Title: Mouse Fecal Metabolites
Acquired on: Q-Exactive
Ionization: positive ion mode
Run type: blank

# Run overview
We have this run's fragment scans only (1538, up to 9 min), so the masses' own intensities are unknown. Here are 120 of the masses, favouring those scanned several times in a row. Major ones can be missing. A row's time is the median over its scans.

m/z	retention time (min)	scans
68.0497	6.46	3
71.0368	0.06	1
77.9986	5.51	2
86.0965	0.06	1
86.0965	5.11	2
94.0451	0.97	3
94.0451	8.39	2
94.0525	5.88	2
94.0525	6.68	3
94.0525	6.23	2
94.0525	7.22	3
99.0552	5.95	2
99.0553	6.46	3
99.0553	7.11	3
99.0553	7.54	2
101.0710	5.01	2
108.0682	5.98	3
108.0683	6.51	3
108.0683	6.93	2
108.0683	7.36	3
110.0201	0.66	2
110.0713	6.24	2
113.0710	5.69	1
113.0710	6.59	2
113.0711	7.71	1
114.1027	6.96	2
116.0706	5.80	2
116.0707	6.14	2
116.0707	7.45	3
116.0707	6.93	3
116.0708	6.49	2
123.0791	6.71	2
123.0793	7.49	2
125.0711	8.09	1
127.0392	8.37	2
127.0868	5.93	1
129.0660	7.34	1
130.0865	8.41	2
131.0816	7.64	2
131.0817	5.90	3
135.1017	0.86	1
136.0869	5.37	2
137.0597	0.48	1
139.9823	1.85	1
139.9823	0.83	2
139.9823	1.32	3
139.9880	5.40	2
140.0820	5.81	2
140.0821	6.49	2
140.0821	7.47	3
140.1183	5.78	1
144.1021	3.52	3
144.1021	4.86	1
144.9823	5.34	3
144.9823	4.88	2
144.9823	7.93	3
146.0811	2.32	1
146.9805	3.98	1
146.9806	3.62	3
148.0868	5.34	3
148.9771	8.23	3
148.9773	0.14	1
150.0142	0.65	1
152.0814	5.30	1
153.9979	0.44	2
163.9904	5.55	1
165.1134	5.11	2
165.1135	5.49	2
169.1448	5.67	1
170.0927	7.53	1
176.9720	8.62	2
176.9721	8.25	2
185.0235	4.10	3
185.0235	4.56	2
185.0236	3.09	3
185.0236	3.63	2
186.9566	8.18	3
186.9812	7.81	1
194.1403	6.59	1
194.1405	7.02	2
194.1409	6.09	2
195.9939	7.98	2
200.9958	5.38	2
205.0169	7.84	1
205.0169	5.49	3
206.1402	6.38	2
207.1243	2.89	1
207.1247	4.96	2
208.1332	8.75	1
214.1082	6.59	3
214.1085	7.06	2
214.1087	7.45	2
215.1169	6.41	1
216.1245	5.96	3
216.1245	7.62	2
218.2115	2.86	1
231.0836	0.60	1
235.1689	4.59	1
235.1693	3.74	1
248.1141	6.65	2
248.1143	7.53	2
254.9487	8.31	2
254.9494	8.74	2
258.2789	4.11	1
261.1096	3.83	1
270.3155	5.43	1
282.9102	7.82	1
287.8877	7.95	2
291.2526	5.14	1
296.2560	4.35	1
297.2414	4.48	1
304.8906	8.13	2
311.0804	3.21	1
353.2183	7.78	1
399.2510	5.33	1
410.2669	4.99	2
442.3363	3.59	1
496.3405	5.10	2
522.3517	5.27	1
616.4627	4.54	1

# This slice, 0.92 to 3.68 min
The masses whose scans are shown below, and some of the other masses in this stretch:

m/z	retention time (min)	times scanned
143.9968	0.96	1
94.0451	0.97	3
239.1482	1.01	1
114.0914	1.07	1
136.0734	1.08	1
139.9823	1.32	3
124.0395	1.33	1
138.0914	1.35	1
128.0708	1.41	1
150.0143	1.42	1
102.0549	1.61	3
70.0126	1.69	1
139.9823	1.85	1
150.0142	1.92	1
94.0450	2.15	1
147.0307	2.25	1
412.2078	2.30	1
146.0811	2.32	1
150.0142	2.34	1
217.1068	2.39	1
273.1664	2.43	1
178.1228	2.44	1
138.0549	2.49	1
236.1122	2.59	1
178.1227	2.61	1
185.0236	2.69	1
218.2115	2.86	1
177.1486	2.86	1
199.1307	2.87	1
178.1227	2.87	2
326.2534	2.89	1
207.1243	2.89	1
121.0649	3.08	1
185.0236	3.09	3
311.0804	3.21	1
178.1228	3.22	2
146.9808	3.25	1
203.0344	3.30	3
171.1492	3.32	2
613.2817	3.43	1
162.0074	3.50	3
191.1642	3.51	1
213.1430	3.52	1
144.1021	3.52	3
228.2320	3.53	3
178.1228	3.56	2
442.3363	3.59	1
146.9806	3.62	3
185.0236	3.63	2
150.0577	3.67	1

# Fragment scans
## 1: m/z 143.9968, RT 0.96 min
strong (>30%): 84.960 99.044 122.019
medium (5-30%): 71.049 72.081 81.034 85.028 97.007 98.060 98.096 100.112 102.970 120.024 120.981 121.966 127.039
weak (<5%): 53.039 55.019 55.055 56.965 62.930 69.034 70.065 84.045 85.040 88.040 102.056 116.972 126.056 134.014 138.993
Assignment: Likely inorganic or metal-containing ion. This scan alone may not settle the call.

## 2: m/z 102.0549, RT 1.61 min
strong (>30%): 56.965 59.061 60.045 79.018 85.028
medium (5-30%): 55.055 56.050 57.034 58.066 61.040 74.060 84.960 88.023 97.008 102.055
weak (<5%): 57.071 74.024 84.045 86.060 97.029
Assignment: Composition C4H8NO2+; not identified further. Much of the strong signal is not assigned to this ion.

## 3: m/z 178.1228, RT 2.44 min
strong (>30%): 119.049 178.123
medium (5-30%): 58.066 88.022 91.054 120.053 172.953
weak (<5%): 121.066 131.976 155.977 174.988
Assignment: Composition C11H16NO+; not identified further.
Annotated peaks:
58.066 C3H8N+
91.054 C7H7+ loss of C4H9NO
119.049 C8H7O+ loss of C3H9N
178.123 C11H16NO+ precursor
Structure candidates for C11H16NO [M]+, most likely first:
28% (3-formylphenyl)methyl-trimethylazanium, C[N+](C)(C)Cc1cccc(C=O)c1
27% (2-formylphenyl)methyl-trimethylazanium, C[N+](C)(C)Cc1ccccc1C=O
16% trimethyl(phenacyl)azanium, C[N+](C)(C)CC(=O)c1ccccc1
4% (4-formylphenyl)methyl-trimethylazanium, C[N+](C)(C)Cc1ccc(C=O)cc1
25% not listed

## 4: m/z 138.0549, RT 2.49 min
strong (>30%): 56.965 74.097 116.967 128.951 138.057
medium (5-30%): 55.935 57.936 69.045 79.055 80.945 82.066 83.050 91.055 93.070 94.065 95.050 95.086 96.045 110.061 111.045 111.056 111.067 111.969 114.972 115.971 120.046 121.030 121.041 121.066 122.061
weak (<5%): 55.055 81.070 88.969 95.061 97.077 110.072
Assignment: Composition C7H8NO2+; not identified further. May be an in-source fragment. Much of the strong signal is not assigned to this ion.

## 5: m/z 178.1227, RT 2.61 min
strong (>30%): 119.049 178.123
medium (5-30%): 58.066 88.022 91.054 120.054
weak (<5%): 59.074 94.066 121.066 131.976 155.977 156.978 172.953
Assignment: Composition C11H16NO+; not identified further.
Annotated peaks:
58.066 C3H8N+
91.054 C7H7+ loss of C4H9NO
119.049 C8H7O+ loss of C3H9N
121.066 C8H9O+ loss of C3H7N
178.123 C11H16NO+ precursor
Structure candidates for C11H16NO [M]+, most likely first:
28% (3-formylphenyl)methyl-trimethylazanium, C[N+](C)(C)Cc1cccc(C=O)c1
27% (2-formylphenyl)methyl-trimethylazanium, C[N+](C)(C)Cc1ccccc1C=O
16% trimethyl(phenacyl)azanium, C[N+](C)(C)CC(=O)c1ccccc1
4% (4-formylphenyl)methyl-trimethylazanium, C[N+](C)(C)Cc1ccc(C=O)cc1
25% not listed

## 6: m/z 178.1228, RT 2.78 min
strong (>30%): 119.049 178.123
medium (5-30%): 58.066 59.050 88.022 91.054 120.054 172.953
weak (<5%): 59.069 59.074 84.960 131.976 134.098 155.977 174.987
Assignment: Composition C11H16NO+; not identified further.
Annotated peaks:
58.066 C3H8N+
59.050 C3H7O+
91.054 C7H7+ loss of C4H9NO
119.049 C8H7O+ loss of C3H9N
178.123 C11H16NO+ precursor
Structure candidates for C11H16NO [M]+, most likely first:
28% (3-formylphenyl)methyl-trimethylazanium, C[N+](C)(C)Cc1cccc(C=O)c1
27% (2-formylphenyl)methyl-trimethylazanium, C[N+](C)(C)Cc1ccccc1C=O
16% trimethyl(phenacyl)azanium, C[N+](C)(C)CC(=O)c1ccccc1
4% (4-formylphenyl)methyl-trimethylazanium, C[N+](C)(C)Cc1ccc(C=O)cc1
25% not listed

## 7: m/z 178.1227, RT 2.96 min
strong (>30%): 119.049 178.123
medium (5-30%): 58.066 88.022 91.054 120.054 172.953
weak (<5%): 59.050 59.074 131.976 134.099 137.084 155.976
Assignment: Composition C11H16NO+; not identified further.
Annotated peaks:
58.066 C3H8N+
91.054 C7H7+ loss of C4H9NO
119.049 C8H7O+ loss of C3H9N
178.123 C11H16NO+ precursor
Structure candidates for C11H16NO [M]+, most likely first:
28% (3-formylphenyl)methyl-trimethylazanium, C[N+](C)(C)Cc1cccc(C=O)c1
27% (2-formylphenyl)methyl-trimethylazanium, C[N+](C)(C)Cc1ccccc1C=O
16% trimethyl(phenacyl)azanium, C[N+](C)(C)CC(=O)c1ccccc1
4% (4-formylphenyl)methyl-trimethylazanium, C[N+](C)(C)Cc1ccc(C=O)cc1
25% not listed

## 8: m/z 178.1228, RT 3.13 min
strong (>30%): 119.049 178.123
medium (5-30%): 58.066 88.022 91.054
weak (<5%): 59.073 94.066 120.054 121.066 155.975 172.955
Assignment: Composition C11H16NO+; not identified further.
Annotated peaks:
58.066 C3H8N+
91.054 C7H7+ loss of C4H9NO
119.049 C8H7O+ loss of C3H9N
121.066 C8H9O+ loss of C3H7N
178.123 C11H16NO+ precursor
Structure candidates for C11H16NO [M]+, most likely first:
28% (3-formylphenyl)methyl-trimethylazanium, C[N+](C)(C)Cc1cccc(C=O)c1
27% (2-formylphenyl)methyl-trimethylazanium, C[N+](C)(C)Cc1ccccc1C=O
16% trimethyl(phenacyl)azanium, C[N+](C)(C)CC(=O)c1ccccc1
4% (4-formylphenyl)methyl-trimethylazanium, C[N+](C)(C)Cc1ccc(C=O)cc1
25% not listed

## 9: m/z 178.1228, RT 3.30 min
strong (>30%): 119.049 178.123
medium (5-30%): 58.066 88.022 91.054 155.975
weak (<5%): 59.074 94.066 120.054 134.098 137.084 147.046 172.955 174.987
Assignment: Composition C11H16NO+; not identified further.
Annotated peaks:
58.066 C3H8N+
91.054 C7H7+ loss of C4H9NO
119.049 C8H7O+ loss of C3H9N
178.123 C11H16NO+ precursor
Structure candidates for C11H16NO [M]+, most likely first:
28% (3-formylphenyl)methyl-trimethylazanium, C[N+](C)(C)Cc1cccc(C=O)c1
27% (2-formylphenyl)methyl-trimethylazanium, C[N+](C)(C)Cc1ccccc1C=O
16% trimethyl(phenacyl)azanium, C[N+](C)(C)CC(=O)c1ccccc1
4% (4-formylphenyl)methyl-trimethylazanium, C[N+](C)(C)Cc1ccc(C=O)cc1
25% not listed

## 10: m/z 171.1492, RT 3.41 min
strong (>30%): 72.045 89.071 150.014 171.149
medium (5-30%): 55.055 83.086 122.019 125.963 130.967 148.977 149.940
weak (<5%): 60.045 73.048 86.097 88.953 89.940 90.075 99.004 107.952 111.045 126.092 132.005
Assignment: [M+H]+ of C9H18N2O; best candidate, uncertain: 3-Cyclohexyl-1,1-dimethylurea, CN(C)C(=O)NC1CCCCC1.
Annotated peaks:
55.055 C4H7+
72.045 C3H6NO+ loss of C6H13N
83.086 C6H11+ loss of C3H8N2O
89.071 C3H9N2O+ loss of C6H10
171.149 C9H19N2O+ precursor
Structure candidates for C9H18N2O [M+H]+, most likely first:
62% 3-Cyclohexyl-1,1-dimethylurea, CN(C)C(=O)NC1CCCCC1
38% not listed

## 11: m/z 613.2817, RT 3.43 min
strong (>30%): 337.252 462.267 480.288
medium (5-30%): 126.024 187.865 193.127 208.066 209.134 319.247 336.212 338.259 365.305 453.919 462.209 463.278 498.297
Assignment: Tentatively 3-Sulfocholyltaurine, CC(CCC(=O)NCCS(=O)(=O)O)C1CCC2C3C(O)CC4CC(OS(=O)(=O)O)CCC4(C)C3CC(O)C12C or a related isomer (C26H45NO10S2, [M+NH4]+).
Annotated peaks:
126.024 C2H8NO3S+
193.127 C9H21O2S+
208.066 C7H14NO4S+
462.209 C25H36NO3S2+
Structure candidates for C26H45NO10S2 [M+NH4]+, most likely first:
12% 3-Sulfocholyltaurine, CC(CCC(=O)NCCS(=O)(=O)O)C1CCC2C3C(O)CC4CC(OS(=O)(=O)O)CCC4(C)C3CC(O)C12C
6% CC(CCC(=O)NCCS(=O)(=O)O)C1CCC2C3C(OS(=O)(=O)O)CC4CC(O)CCC4(C)C3CC(O)C12C
82% not listed

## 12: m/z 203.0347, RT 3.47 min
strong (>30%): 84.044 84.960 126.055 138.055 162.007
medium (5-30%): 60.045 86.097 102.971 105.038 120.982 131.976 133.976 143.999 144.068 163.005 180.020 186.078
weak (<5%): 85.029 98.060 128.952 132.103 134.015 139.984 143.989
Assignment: Reads as calcium adduct ion (CaC6H10N3ONa+).

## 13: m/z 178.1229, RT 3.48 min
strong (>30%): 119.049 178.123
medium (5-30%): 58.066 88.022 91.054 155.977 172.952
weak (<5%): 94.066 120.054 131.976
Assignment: Composition C11H16NO+; not identified further.
Annotated peaks:
58.066 C3H8N+
91.054 C7H7+ loss of C4H9NO
119.049 C8H7O+ loss of C3H9N
178.123 C11H16NO+ precursor
Structure candidates for C11H16NO [M]+, most likely first:
28% (3-formylphenyl)methyl-trimethylazanium, C[N+](C)(C)Cc1cccc(C=O)c1
27% (2-formylphenyl)methyl-trimethylazanium, C[N+](C)(C)Cc1ccccc1C=O
16% trimethyl(phenacyl)azanium, C[N+](C)(C)CC(=O)c1ccccc1
4% (4-formylphenyl)methyl-trimethylazanium, C[N+](C)(C)Cc1ccc(C=O)cc1
25% not listed

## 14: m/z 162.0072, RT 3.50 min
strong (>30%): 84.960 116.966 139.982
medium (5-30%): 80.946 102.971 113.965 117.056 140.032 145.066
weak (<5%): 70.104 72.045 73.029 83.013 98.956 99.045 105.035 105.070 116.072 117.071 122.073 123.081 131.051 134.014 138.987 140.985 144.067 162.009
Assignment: Likely inorganic or metal-containing ion.

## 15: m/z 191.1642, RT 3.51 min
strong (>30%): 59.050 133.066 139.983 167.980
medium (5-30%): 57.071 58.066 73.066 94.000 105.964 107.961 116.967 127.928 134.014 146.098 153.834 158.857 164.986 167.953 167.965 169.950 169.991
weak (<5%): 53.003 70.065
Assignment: Ion C10H23O3+, likely [M+H]+ of C10H22O3; structure open. Much of the strong signal is not assigned to this ion.

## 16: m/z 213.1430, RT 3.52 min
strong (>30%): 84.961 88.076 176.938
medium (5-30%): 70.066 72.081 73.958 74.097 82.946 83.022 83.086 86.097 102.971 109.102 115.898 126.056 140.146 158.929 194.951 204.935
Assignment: By mass alone: 109.102 C8H13+, 86.097 C5H12N+, 83.086 C6H11+, 74.097 C4H12N+, 72.081 C4H10N+, 70.066 C4H8N+.

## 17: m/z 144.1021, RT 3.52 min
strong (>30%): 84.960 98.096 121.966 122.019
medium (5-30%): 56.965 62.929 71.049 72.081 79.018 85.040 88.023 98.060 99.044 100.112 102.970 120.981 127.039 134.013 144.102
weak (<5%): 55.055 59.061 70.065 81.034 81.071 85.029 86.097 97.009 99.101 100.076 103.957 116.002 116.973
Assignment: Composition C7H14NO2+; not identified further. Much of the strong signal is not assigned to this ion.

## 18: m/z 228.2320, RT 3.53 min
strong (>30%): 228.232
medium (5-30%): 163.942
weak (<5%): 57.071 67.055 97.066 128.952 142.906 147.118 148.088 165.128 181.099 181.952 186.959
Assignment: Composition C14H30NO+; not identified further. This scan alone may not settle the call.

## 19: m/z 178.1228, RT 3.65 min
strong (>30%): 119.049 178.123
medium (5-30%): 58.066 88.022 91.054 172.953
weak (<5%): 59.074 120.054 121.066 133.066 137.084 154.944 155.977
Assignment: Composition C11H16NO+; not identified further.
Annotated peaks:
58.066 C3H8N+
91.054 C7H7+ loss of C4H9NO
119.049 C8H7O+ loss of C3H9N
178.123 C11H16NO+ precursor
Structure candidates for C11H16NO [M]+, most likely first:
28% (3-formylphenyl)methyl-trimethylazanium, C[N+](C)(C)Cc1cccc(C=O)c1
27% (2-formylphenyl)methyl-trimethylazanium, C[N+](C)(C)Cc1ccccc1C=O
16% trimethyl(phenacyl)azanium, C[N+](C)(C)CC(=O)c1ccccc1
4% (4-formylphenyl)methyl-trimethylazanium, C[N+](C)(C)Cc1ccc(C=O)cc1
25% not listed

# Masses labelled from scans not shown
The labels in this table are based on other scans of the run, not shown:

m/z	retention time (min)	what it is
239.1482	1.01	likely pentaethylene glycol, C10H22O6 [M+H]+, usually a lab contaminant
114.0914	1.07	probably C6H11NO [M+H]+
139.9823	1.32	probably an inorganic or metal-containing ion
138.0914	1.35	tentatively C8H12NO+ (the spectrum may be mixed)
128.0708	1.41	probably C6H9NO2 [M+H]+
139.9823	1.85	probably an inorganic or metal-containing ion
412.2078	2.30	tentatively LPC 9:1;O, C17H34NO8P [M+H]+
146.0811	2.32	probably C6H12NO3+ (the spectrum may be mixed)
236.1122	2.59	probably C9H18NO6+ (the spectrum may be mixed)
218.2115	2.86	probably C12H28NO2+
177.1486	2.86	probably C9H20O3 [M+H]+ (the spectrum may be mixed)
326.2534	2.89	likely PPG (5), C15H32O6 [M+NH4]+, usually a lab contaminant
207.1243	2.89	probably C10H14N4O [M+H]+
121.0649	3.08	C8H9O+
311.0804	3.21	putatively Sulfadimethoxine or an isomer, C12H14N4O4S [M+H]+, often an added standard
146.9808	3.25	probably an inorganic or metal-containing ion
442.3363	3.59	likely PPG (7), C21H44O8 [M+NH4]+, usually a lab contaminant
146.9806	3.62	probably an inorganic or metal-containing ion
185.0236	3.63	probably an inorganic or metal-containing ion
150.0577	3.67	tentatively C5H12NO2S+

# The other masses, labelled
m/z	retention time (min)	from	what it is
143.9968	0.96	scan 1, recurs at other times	probably an inorganic or metal-containing ion (perhaps background, or a peak's tail)
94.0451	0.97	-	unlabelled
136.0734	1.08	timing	probably [M+Na]+ of the molecule that gives 114.0914 (C6H11NO)
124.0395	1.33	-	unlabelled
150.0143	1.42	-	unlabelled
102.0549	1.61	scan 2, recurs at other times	probably C4H8NO2+ (the spectrum may be mixed) (perhaps background, or a peak's tail)
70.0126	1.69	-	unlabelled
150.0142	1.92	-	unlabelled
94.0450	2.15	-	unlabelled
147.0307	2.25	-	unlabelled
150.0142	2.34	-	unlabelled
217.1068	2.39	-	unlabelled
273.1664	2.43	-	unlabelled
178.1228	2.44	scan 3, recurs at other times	C11H16NO+ (perhaps background, or a peak's tail)
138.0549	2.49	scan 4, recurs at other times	probably C7H8NO2+ (the spectrum may be mixed) (perhaps background, or a peak's tail)
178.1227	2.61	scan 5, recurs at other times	C11H16NO+ (perhaps background, or a peak's tail)
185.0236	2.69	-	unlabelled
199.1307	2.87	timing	probably [M+Na]+ of the molecule that gives 177.1486 (C9H20O3)
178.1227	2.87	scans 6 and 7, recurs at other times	C11H16NO+ (perhaps background, or a peak's tail)
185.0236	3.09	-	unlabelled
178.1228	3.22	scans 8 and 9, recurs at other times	C11H16NO+ (perhaps background, or a peak's tail)
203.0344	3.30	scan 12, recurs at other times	probably a calcium adduct ion (perhaps background, or a peak's tail)
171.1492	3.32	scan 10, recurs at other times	tentatively 3-Cyclohexyl-1,1-dimethylurea, C9H18N2O [M+H]+ (perhaps background, or a peak's tail)
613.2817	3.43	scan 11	tentatively 3-Sulfocholyltaurine or an isomer, C26H45NO10S2 [M+NH4]+
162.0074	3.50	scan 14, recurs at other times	probably an inorganic or metal-containing ion (perhaps background, or a peak's tail)
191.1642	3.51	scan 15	probably C10H22O3 [M+H]+ (the spectrum may be mixed)
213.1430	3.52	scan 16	unlabelled
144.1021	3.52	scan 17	probably C7H14NO2+ (the spectrum may be mixed)
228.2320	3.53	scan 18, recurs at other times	probably C14H30NO+ (perhaps background, or a peak's tail)
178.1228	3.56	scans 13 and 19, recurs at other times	C11H16NO+ (perhaps background, or a peak's tail)

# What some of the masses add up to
- At 1.07 min, 2 masses probably come from one molecule, C6H11NO: 114.0914 [M+H]+ and 136.0734 [M+Na]+.
- At 2.86 min, 2 masses probably come from one molecule, C9H20O3: 177.1486 [M+H]+ and 199.1307 [M+Na]+.